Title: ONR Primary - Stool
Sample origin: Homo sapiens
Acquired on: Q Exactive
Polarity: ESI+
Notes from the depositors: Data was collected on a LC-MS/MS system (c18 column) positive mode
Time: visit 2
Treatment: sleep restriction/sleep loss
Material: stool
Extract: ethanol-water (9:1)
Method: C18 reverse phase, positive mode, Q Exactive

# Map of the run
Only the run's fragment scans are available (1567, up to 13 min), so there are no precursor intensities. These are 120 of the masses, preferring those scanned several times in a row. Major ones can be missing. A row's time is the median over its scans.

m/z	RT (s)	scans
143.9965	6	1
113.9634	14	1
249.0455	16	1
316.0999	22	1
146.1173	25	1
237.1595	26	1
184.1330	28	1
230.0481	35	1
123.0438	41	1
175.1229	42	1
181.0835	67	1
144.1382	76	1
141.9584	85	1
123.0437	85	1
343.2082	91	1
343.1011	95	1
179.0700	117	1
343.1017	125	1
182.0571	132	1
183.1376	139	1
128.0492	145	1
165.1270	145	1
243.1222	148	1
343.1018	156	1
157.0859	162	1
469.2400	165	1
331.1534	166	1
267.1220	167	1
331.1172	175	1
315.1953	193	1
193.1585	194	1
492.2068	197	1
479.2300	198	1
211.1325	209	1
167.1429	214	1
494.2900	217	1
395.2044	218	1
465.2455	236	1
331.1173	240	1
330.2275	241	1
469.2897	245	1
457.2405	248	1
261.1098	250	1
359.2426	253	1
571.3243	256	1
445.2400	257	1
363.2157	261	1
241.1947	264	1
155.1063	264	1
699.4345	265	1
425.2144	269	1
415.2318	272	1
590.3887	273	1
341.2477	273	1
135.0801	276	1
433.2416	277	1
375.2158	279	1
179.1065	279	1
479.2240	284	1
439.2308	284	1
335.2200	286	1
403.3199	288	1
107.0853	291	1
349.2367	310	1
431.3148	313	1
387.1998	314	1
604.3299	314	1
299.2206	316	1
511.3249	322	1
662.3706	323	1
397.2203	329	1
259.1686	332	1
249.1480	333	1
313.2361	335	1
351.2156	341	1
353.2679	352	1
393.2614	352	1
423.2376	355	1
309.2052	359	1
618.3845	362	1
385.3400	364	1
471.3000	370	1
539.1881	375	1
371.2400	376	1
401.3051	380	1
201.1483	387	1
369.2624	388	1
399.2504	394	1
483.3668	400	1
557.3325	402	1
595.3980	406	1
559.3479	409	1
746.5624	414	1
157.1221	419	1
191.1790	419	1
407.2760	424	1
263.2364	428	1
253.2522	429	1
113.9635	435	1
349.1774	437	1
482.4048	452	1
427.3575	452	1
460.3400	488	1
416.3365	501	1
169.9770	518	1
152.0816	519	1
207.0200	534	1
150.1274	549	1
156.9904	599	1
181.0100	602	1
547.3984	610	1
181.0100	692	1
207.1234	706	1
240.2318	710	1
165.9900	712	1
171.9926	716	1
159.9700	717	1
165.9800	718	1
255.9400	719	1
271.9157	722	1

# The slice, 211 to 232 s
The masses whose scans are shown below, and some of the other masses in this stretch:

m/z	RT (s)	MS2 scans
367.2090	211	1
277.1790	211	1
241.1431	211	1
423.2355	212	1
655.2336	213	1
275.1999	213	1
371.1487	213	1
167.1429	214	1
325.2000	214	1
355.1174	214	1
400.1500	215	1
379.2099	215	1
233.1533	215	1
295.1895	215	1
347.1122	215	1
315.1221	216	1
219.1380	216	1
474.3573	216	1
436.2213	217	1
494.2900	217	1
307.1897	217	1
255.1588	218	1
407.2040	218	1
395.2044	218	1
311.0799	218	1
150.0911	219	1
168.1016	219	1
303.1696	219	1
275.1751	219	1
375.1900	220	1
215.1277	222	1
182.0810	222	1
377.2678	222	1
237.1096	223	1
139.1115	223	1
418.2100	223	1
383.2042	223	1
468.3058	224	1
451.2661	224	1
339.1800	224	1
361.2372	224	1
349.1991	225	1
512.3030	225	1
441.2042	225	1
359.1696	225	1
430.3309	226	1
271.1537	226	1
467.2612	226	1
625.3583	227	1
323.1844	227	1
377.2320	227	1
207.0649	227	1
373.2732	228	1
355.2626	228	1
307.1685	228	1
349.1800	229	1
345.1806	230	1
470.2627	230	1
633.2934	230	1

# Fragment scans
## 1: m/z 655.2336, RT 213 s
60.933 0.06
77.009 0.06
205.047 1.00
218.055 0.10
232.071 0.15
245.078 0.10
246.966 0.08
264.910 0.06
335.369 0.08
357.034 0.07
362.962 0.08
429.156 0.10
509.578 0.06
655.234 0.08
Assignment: Likely formula C32H40O13 ([M+Na]+, ion C32H40NaO13+). Estimated probability 0.93.
Structure candidates for C32H40O13 [M+Na]+, most likely first: COc1cc(C(O)C(CO)Oc2c(OC)cc(C(O)C(CO)Oc3c(OC)cc(C=CCO)cc3OC)cc2OC)ccc1O (in silico): 8%; COc1cc(C(O)C(CO)Oc2c(OC)cc(C=CCO)cc2OC)ccc1OC(CO)C(O)c1cc(OC)c(O)c(OC)c1 (in silico): 3%; not listed: 89%
Peak formulas, by exact mass: 655.234 C32H40NaO13+ precursor; 429.156 C23H25O8+; 245.078 C12H14NaO4+; 232.071 C11H13NaO4+•; 218.055 C10H11NaO4+•; 205.047 C9H10NaO4+

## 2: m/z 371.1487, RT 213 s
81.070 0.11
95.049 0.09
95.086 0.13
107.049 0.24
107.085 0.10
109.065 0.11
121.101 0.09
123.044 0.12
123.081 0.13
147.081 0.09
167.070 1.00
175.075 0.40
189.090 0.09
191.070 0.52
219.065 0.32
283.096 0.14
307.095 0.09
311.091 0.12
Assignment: Ion formula probably C21H23O6+. Estimated probability 0.81.
Peak formulas, by exact mass: 311.091 C18H15O5+ loss of C3H8O; 283.096 C17H15O4+ loss of C4H8O2; 219.065 C12H11O4+; 191.070 C11H11O3+; 189.090 C12H13O2+; 175.075 C11H11O2+; 167.070 C9H11O3+; 147.081 C10H11O+; 123.081 C8H11O+; 123.044 C7H7O2+; 121.101 C9H13+; 109.065 C7H9O+; 107.085 C8H11+; 107.049 C7H7O+; 95.086 C7H11+; 95.049 C6H7O+; 81.070 C6H9+

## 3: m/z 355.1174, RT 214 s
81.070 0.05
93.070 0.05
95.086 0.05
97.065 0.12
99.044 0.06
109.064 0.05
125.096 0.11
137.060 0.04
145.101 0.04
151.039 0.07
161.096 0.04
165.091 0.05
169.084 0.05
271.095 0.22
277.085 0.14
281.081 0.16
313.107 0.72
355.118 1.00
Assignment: Ion formula C20H19O6+; adduct and structure open. Estimated probability 0.95.
Peak formulas, by exact mass: 355.118 C20H19O6+ precursor; 313.107 C18H17O5+ loss of C2H2O; 281.081 C17H13O4+ loss of C3H6O2; 277.085 C18H13O3+ loss of C2H6O3; 271.095 C16H15O4+ loss of C4H4O2; 165.091 C10H13O2+; 161.096 C11H13O+; 151.039 C8H7O3+; 145.101 C11H13+; 137.060 C8H9O2+; 125.096 C8H13O+; 109.064 C7H9O+; 99.044 C5H7O2+; 97.065 C6H9O+; 95.086 C7H11+; 93.070 C7H9+; 81.070 C6H9+

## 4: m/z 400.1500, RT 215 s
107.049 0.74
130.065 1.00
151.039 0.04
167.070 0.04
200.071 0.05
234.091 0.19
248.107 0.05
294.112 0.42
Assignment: Formula candidates: C20H22N3O6+ 0.52. The first would be C20H21N3O6 as [M+H]+. Under C20H22N3O6+: assigned product ions: 294.112 C18H16NO3+, 248.107 C17H14NO+, 234.091 C16H12NO+, 200.071 C12H10NO2+, 167.070 C9H11O3+, 151.039 C8H7O3+, 130.065 C9H8N+, 107.049 C7H7O+. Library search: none.

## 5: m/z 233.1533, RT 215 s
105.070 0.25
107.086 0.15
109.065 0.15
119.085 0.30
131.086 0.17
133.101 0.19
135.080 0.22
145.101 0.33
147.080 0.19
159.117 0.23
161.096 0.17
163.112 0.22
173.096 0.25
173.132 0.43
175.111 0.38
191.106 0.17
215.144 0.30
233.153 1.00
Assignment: Ion formula C15H21O2+; adduct and structure open. Estimated probability 1.00.
Peak formulas, by exact mass: 233.153 C15H21O2+ precursor; 191.106 C12H15O2+ loss of C3H6; 175.111 C12H15O+ loss of C3H6O; 173.132 C13H17+ loss of C2H4O2; 173.096 C12H13O+ loss of C3H8O; 163.112 C11H15O+ loss of C4H6O; 161.096 C11H13O+ loss of C4H8O; 159.117 C12H15+ loss of C3H6O2; 147.080 C10H11O+ loss of C5H10O; 145.101 C11H13+ loss of C4H8O2; 135.080 C9H11O+ loss of C6H10O; 133.101 C10H13+; 131.086 C10H11+; 119.085 C9H11+; 109.065 C7H9O+; 107.086 C8H11+; 105.070 C8H9+

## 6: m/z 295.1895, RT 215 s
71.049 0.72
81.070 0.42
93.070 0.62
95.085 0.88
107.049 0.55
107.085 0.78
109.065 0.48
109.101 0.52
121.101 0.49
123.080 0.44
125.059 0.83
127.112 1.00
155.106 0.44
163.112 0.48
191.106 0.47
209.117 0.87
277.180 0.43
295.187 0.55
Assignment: Likely formula C17H26O4 ([M+H]+, ion C17H27O4+). Estimated probability 0.85.
Peak formulas, by exact mass: 295.187 C17H27O4+ precursor; 277.180 C17H25O3+ loss of H2O; 209.117 C12H17O3+ loss of C5H10O; 191.106 C12H15O2+; 163.112 C11H15O+; 155.106 C9H15O2+; 127.112 C8H15O+; 125.059 C7H9O2+; 123.080 C8H11O+; 121.101 C9H13+; 109.101 C8H13+; 109.065 C7H9O+; 107.085 C8H11+; 107.049 C7H7O+; 95.085 C7H11+; 93.070 C7H9+; 81.070 C6H9+; 71.049 C4H7O+

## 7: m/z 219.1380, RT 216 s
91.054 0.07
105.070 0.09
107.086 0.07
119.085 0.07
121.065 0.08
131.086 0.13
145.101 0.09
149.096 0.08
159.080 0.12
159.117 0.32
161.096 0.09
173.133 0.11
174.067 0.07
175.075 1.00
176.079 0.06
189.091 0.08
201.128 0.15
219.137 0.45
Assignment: Ion formula C14H19O2+; adduct and structure open. Estimated probability 1.00.
Peak formulas, by exact mass: 219.137 C14H19O2+ precursor; 201.128 C14H17O+ loss of H2O; 189.091 C12H13O2+ loss of C2H6; 175.075 C11H11O2+ loss of C3H8; 173.133 C13H17+ loss of CH2O2; 161.096 C11H13O+ loss of C3H6O; 159.117 C12H15+ loss of C2H4O2; 159.080 C11H11O+ loss of C3H8O; 149.096 C10H13O+ loss of C4H6O; 145.101 C11H13+ loss of C3H6O2; 131.086 C10H11+ loss of C4H8O2; 121.065 C8H9O+ loss of C6H10O; 119.085 C9H11+; 107.086 C8H11+; 105.070 C8H9+; 91.054 C7H7+

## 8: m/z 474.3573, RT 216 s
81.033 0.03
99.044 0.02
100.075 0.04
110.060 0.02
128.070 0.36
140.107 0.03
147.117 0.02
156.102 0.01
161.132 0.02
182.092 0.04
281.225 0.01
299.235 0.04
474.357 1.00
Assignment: Ion formula C29H48NO4+; adduct and structure open. Estimated probability 0.93. Likely class: Steroids and steroid derivatives.
Peak formulas, by exact mass: 474.357 C29H48NO4+ precursor; 161.132 C12H17+; 147.117 C11H15+; 140.107 C8H14NO+; 128.070 C6H10NO2+; 110.060 C6H8NO+; 100.075 C5H10NO+; 99.044 C5H7O2+; 81.033 C5H5O+

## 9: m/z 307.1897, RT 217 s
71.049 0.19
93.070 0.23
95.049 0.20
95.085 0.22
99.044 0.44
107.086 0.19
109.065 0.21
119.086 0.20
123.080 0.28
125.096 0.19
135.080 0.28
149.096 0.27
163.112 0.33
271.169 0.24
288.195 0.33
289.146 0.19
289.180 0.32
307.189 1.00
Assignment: Ion formula C18H27O4+; adduct and structure open. Estimated probability 0.97.
Peak formulas, by exact mass: 307.189 C18H27O4+ precursor; 289.180 C18H25O3+ loss of H2O; 271.169 C18H23O2+ loss of 2 H2O; 163.112 C11H15O+; 149.096 C10H13O+; 135.080 C9H11O+; 125.096 C8H13O+; 123.080 C8H11O+; 119.086 C9H11+; 109.065 C7H9O+; 107.086 C8H11+; 99.044 C5H7O2+; 95.085 C7H11+; 95.049 C6H7O+; 93.070 C7H9+; 71.049 C4H7O+

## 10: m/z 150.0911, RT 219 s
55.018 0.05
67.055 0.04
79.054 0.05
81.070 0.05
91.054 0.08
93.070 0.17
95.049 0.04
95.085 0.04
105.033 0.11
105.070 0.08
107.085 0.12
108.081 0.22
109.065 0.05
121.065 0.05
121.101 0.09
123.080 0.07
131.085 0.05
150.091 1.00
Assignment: Ion formula C9H12NO+; adduct and structure open. Estimated probability 0.99.
Peak formulas, by exact mass: 150.091 C9H12NO+ precursor; 123.080 C8H11O+ loss of HCN; 121.065 C8H9O+ loss of CH3N; 109.065 C7H9O+ loss of C2H3N; 108.081 C7H10N+ loss of C2H2O; 107.085 C8H11+ loss of HNCO; 105.070 C8H9+ loss of CH3NO; 105.033 C7H5O+ loss of C2H7N; 95.085 C7H11+ loss of C2HNO; 95.049 C6H7O+ loss of C3H5N; 93.070 C7H9+ loss of C2H3NO; 91.054 C7H7+ loss of C2H5NO; 81.070 C6H9+ loss of C3H3NO; 79.054 C6H7+ loss of C3H5NO; 67.055 C5H7+ loss of C4H5NO; 55.018 C3H3O+ loss of C6H9N

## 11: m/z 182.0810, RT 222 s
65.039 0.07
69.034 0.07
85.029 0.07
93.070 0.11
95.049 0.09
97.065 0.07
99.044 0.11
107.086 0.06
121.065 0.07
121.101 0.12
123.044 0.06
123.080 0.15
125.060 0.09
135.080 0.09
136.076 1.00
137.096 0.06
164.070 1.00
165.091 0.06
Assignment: Likely formula C9H11NO3 ([M+H]+, ion C9H12NO3+). Estimated probability 0.91.
Peak formulas, by exact mass: 164.070 C9H10NO2+ loss of H2O; 136.076 C8H10NO+ loss of CH2O2; 125.060 C7H9O2+ loss of C2H3NO; 123.080 C8H11O+ loss of CHNO2; 123.044 C7H7O2+ loss of C2H5NO; 121.065 C8H9O+ loss of CH3NO2; 107.086 C8H11+ loss of CHNO3; 99.044 C5H7O2+ loss of C4H5NO; 97.065 C6H9O+ loss of C3H3NO2; 95.049 C6H7O+ loss of C3H5NO2; 93.070 C7H9+ loss of C2H3NO3; 85.029 C4H5O2+ loss of C5H7NO; 69.034 C4H5O+; 65.039 C5H5+

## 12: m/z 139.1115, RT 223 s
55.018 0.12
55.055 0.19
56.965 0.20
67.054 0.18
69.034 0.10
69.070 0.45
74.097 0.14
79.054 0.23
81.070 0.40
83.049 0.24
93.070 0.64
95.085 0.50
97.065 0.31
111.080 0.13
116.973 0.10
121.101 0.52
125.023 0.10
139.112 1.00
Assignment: Ion formula C9H15O+; adduct and structure open. Estimated probability 1.00.
Peak formulas, by exact mass: 139.112 C9H15O+ precursor; 121.101 C9H13+ loss of H2O; 111.080 C7H11O+ loss of C2H4; 97.065 C6H9O+ loss of C3H6; 95.085 C7H11+ loss of C2H4O; 93.070 C7H9+ loss of C2H6O; 83.049 C5H7O+ loss of C4H8; 81.070 C6H9+ loss of C3H6O; 79.054 C6H7+ loss of C3H8O; 69.070 C5H9+ loss of C4H6O; 69.034 C4H5O+ loss of C5H10; 67.054 C5H7+ loss of C4H8O; 55.055 C4H7+ loss of C5H8O; 55.018 C3H3O+ loss of C6H12

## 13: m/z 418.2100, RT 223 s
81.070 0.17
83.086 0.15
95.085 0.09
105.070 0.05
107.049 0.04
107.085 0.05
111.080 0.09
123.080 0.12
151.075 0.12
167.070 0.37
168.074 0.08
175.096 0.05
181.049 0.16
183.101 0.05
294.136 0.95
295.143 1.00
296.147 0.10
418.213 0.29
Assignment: Small ions: 123.080 C8H11O+, 111.080 C7H11O+, 95.085 C7H11+, 83.086 C6H11+, 81.070 C6H9+. No formula scored well. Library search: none.

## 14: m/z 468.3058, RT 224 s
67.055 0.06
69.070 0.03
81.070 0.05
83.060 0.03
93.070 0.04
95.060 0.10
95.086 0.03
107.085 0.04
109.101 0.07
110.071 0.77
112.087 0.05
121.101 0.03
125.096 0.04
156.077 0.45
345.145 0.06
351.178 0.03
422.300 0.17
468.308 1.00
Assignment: Likely formula C24H41N3O6 ([M+H]+, ion C24H42N3O6+). Estimated probability 0.94.
Peak formulas, by exact mass: 468.308 C24H42N3O6+ precursor; 422.300 C23H40N3O4+ loss of CH2O2; 156.077 C6H10N3O2+; 125.096 C8H13O+; 112.087 C5H10N3+; 110.071 C5H8N3+; 109.101 C8H13+; 107.085 C8H11+; 95.060 C5H7N2+; 93.070 C7H9+; 81.070 C6H9+; 67.055 C5H7+

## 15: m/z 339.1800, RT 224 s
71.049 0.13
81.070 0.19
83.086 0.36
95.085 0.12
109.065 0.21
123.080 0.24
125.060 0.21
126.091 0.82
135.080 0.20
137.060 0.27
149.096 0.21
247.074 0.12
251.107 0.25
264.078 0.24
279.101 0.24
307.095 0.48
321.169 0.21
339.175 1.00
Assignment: Neutral losses: H2O to 321.169. Small ions: 149.096 C10H13O+, 137.060 C8H9O2+, 135.080 C9H11O+, 126.091 C7H12NO+, 125.060 C7H9O2+, 123.080 C8H11O+, 109.065 C7H9O+, 95.085 C7H11+, 83.086 C6H11+, 81.070 C6H9+, 71.049 C4H7O+. No formula scored well. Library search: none.

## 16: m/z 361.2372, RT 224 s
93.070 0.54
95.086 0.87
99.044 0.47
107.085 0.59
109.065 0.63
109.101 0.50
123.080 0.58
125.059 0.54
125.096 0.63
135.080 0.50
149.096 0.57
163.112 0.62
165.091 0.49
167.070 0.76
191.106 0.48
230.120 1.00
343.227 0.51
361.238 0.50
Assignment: Ion formula C22H33O4+; adduct and structure open. Estimated probability 0.99.
Peak formulas, by exact mass: 361.238 C22H33O4+ precursor; 343.227 C22H31O3+ loss of H2O; 191.106 C12H15O2+; 167.070 C9H11O3+; 165.091 C10H13O2+; 163.112 C11H15O+; 149.096 C10H13O+; 135.080 C9H11O+; 125.096 C8H13O+; 125.059 C7H9O2+; 123.080 C8H11O+; 109.101 C8H13+; 109.065 C7H9O+; 107.085 C8H11+; 99.044 C5H7O2+; 95.086 C7H11+; 93.070 C7H9+

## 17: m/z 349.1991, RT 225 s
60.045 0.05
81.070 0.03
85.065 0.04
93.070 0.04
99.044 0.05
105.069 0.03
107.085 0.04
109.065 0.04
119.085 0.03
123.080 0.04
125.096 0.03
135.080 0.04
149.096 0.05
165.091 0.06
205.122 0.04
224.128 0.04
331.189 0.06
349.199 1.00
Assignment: Ion formula C20H29O5+; adduct and structure open. Estimated probability 0.99.
Peak formulas, by exact mass: 349.199 C20H29O5+ precursor; 205.122 C13H17O2+; 165.091 C10H13O2+; 149.096 C10H13O+; 135.080 C9H11O+; 125.096 C8H13O+; 123.080 C8H11O+; 119.085 C9H11+; 109.065 C7H9O+; 107.085 C8H11+; 105.069 C8H9+; 99.044 C5H7O2+; 93.070 C7H9+; 85.065 C5H9O+; 81.070 C6H9+

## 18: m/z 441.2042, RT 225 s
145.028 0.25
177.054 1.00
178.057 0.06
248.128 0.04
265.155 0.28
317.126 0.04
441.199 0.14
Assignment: Formula candidates: C21H33N2O6S+ 0.16. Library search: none.

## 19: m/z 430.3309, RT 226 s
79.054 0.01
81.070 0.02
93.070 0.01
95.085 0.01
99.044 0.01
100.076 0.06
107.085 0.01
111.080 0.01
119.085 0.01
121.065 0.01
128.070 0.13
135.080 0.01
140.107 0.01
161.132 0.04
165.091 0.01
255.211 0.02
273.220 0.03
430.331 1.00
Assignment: Ion formula C27H44NO3+; adduct and structure open. Estimated probability 1.00.
Peak formulas, by exact mass: 430.331 C27H44NO3+ precursor; 255.211 C19H27+; 165.091 C10H13O2+; 161.132 C12H17+; 140.107 C8H14NO+; 135.080 C9H11O+; 128.070 C6H10NO2+; 121.065 C8H9O+; 119.085 C9H11+; 111.080 C7H11O+; 107.085 C8H11+; 100.076 C5H10NO+; 99.044 C5H7O2+; 95.085 C7H11+; 93.070 C7H9+; 81.070 C6H9+; 79.054 C6H7+

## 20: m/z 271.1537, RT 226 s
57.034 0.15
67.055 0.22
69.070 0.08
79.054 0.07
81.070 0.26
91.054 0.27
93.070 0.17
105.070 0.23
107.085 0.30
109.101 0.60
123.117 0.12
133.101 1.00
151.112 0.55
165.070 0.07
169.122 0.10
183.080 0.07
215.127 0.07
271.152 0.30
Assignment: Ion formula C14H23O5+; adduct and structure open. Estimated probability 0.99.
Peak formulas, by exact mass: 271.152 C14H23O5+ precursor; 215.127 C11H19O4+ loss of C3H4O; 183.080 C13H11O+; 169.122 C10H17O2+; 151.112 C10H15O+; 133.101 C10H13+; 123.117 C9H15+; 109.101 C8H13+; 107.085 C8H11+; 105.070 C8H9+; 93.070 C7H9+; 91.054 C7H7+; 81.070 C6H9+; 79.054 C6H7+; 69.070 C5H9+; 67.055 C5H7+; 57.034 C3H5O+

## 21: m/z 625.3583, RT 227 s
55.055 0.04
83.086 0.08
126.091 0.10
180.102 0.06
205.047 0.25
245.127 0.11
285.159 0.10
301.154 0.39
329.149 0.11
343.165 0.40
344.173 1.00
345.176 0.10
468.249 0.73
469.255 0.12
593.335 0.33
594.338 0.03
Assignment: Likely formula C34H48N4O7 ([M+H]+, ion C34H49N4O7+). Estimated probability 0.97. Likely class: Tetrapyrroles and derivatives.
Peak formulas, by exact mass: 469.255 C26H35N3O5+•; 468.249 C26H34N3O5+; 344.173 C19H24N2O4+•; 343.165 C19H23N2O4+; 329.149 C18H21N2O4+; 301.154 C17H21N2O3+; 285.159 C17H21N2O2+; 205.047 C9H7N3O3+•; 180.102 C10H14NO2+; 126.091 C7H12NO+; 83.086 C6H11+

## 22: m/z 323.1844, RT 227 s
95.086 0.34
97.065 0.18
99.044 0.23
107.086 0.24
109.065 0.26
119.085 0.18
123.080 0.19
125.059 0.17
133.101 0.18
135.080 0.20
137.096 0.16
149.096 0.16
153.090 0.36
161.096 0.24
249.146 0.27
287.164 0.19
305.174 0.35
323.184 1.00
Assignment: Ion formula C18H27O5+; adduct and structure open. Estimated probability 0.98.
Peak formulas, by exact mass: 323.184 C18H27O5+ precursor; 305.174 C18H25O4+ loss of H2O; 287.164 C18H23O3+ loss of 2 H2O; 161.096 C11H13O+; 153.090 C9H13O2+; 149.096 C10H13O+; 137.096 C9H13O+; 135.080 C9H11O+; 133.101 C10H13+; 125.059 C7H9O2+; 123.080 C8H11O+; 119.085 C9H11+; 109.065 C7H9O+; 107.086 C8H11+; 99.044 C5H7O2+; 97.065 C6H9O+; 95.086 C7H11+

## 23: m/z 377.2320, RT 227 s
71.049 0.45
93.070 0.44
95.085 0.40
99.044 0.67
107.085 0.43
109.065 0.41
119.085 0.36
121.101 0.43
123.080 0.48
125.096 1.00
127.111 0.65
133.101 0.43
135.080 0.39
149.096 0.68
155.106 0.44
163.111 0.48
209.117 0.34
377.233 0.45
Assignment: Ion formula probably C22H33O5+. Estimated probability 0.84.
Peak formulas, by exact mass: 377.233 C22H33O5+ precursor; 209.117 C12H17O3+; 163.111 C11H15O+; 155.106 C9H15O2+; 149.096 C10H13O+; 135.080 C9H11O+; 133.101 C10H13+; 127.111 C8H15O+; 125.096 C8H13O+; 123.080 C8H11O+; 121.101 C9H13+; 119.085 C9H11+; 109.065 C7H9O+; 107.085 C8H11+; 99.044 C5H7O2+; 95.085 C7H11+; 93.070 C7H9+; 71.049 C4H7O+

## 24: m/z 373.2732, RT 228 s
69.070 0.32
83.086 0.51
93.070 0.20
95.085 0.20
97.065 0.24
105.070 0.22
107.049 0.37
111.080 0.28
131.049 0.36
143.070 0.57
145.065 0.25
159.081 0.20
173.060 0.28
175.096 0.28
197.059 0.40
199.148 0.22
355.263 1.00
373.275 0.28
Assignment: Ion formula C24H37O3+; adduct and structure open. Estimated probability 1.00.
Peak formulas, by exact mass: 373.275 C24H37O3+ precursor; 355.263 C24H35O2+ loss of H2O; 199.148 C15H19+; 173.060 C11H9O2+; 159.081 C11H11O+; 145.065 C10H9O+; 143.070 C7H11O3+; 131.049 C9H7O+; 111.080 C7H11O+; 107.049 C7H7O+; 105.070 C8H9+; 97.065 C6H9O+; 95.085 C7H11+; 93.070 C7H9+; 83.086 C6H11+; 69.070 C5H9+

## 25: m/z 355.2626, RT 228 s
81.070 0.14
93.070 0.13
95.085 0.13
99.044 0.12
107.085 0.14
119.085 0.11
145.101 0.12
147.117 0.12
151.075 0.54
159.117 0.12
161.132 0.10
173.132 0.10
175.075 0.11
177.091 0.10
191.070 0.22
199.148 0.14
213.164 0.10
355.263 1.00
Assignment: Ion formula C24H35O2+; adduct and structure open. Estimated probability 1.00.
Structure candidates for C24H38O4 [M+H-2H2O]+, most likely first: Apocholic acid, CC(CCC(=O)O)C1CCC2=C3CCC4CC(O)CCC4(C)C3CC(O)C21C: 14%; CC(CCC(=O)O)C1CCC2C3CC(=O)C4CC(O)CCC4(C)C3CCC12C: 7%; 3alpha,7beta-Dihydroxy-5beta-chol-22-en-24-oic Acid, CC(C=CC(=O)O)C1CCC2C3C(O)CC4CC(O)CCC4(C)C3CCC12C: 7%; 3beta-Hydroxy-11-oxo-5beta-cholan-24-oic Acid, CC(CCC(=O)O)C1CCC2C3CCC4CC(O)CCC4(C)C3C(=O)CC12C: 4%; not listed: 68%
Peak formulas, by exact mass: 355.263 C24H35O2+ precursor; 213.164 C16H21+; 199.148 C15H19+; 177.091 C11H13O2+; 175.075 C11H11O2+; 173.132 C13H17+; 161.132 C12H17+; 159.117 C12H15+; 151.075 C9H11O2+; 147.117 C11H15+; 145.101 C11H13+; 119.085 C9H11+; 107.085 C8H11+; 99.044 C5H7O2+; 95.085 C7H11+; 93.070 C7H9+; 81.070 C6H9+

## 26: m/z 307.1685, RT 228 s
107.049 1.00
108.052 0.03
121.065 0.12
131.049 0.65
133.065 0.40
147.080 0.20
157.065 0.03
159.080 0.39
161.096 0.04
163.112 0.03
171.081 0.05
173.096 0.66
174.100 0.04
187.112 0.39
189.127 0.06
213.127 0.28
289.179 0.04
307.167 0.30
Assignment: Ion formula C21H23O2+; adduct and structure open. Estimated probability 0.98.
Peak formulas, by exact mass: 307.167 C21H23O2+ precursor; 213.127 C15H17O+ loss of C6H6O; 189.127 C13H17O+; 187.112 C13H15O+; 173.096 C12H13O+; 171.081 C12H11O+; 159.080 C11H11O+; 147.080 C10H11O+; 133.065 C9H9O+; 131.049 C9H7O+; 121.065 C8H9O+; 107.049 C7H7O+

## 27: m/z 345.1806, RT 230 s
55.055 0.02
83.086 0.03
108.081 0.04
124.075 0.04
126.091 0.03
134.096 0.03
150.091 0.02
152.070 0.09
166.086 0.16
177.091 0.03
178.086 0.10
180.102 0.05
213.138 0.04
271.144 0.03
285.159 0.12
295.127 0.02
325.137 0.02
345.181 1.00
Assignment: Ion formula probably C19H25N2O4+. Estimated probability 0.67.
Peak formulas, by exact mass: 345.181 C19H25N2O4+ precursor; 285.159 C17H21N2O2+ loss of C2H4O2; 271.144 C16H19N2O2+ loss of C3H6O2; 213.138 C14H17N2+; 180.102 C10H14NO2+; 178.086 C10H12NO2+; 177.091 C11H13O2+; 166.086 C9H12NO2+; 152.070 C8H10NO2+; 150.091 C9H12NO+; 134.096 C9H12N+; 126.091 C7H12NO+; 124.075 C7H10NO+; 108.081 C7H10N+; 83.086 C6H11+; 55.055 C4H7+

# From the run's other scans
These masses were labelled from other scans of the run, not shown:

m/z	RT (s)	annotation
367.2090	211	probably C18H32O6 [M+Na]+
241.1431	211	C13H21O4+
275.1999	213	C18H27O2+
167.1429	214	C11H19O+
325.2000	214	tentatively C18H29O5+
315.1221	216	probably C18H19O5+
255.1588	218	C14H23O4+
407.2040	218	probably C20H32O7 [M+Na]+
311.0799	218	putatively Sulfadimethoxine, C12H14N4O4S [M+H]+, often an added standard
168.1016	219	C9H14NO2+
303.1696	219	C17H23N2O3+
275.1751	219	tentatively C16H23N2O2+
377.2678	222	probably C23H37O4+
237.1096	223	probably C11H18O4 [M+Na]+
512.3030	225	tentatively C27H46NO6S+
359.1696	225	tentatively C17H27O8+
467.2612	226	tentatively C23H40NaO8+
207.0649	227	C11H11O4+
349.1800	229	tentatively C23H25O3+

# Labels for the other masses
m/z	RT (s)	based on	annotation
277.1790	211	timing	probably [M+H-H2O]+ of the molecule that gives 295.1895 (C17H26O4)
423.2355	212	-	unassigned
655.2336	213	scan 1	probably C32H40O13 [M+Na]+
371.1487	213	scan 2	tentatively C21H23O6+
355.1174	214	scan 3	C20H19O6+
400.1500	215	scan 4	unassigned
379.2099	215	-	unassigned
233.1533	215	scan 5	C15H21O2+
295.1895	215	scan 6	probably C17H26O4 [M+H]+
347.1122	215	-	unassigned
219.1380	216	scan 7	C14H19O2+, in a PEG-type series, so probably a contaminant
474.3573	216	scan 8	C29H48NO4+
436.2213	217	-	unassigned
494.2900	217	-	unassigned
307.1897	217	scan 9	C18H27O4+, in a PEG-type series, so probably a contaminant
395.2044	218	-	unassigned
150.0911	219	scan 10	C9H12NO+
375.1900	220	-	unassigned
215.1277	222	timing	probably [M+H]+ of the molecule that gives 237.1096 (C11H18O4)
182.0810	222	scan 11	probably C9H11NO3 [M+H]+
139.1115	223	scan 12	C9H15O+
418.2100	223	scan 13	unassigned
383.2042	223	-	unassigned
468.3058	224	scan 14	probably C24H41N3O6 [M+H]+
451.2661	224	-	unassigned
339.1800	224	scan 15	unassigned
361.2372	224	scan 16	C22H33O4+
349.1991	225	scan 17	C20H29O5+
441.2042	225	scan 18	unassigned
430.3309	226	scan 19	C27H44NO3+
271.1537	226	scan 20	C14H23O5+
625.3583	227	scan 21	probably C34H48N4O7 [M+H]+
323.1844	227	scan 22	C18H27O5+
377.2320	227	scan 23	tentatively C22H33O5+
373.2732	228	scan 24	C24H37O3+
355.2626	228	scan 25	C24H35O2+
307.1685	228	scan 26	C21H23O2+
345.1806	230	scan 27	tentatively C19H25N2O4+
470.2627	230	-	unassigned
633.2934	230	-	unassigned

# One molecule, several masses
- At 215 s, 2 masses probably come from one molecule, C17H26O4: 295.1895 [M+H]+ and 277.1790 [M+H-H2O]+.
- At 223 s, 2 masses probably come from one molecule, C11H18O4: 237.1096 [M+Na]+ and 215.1277 [M+H]+.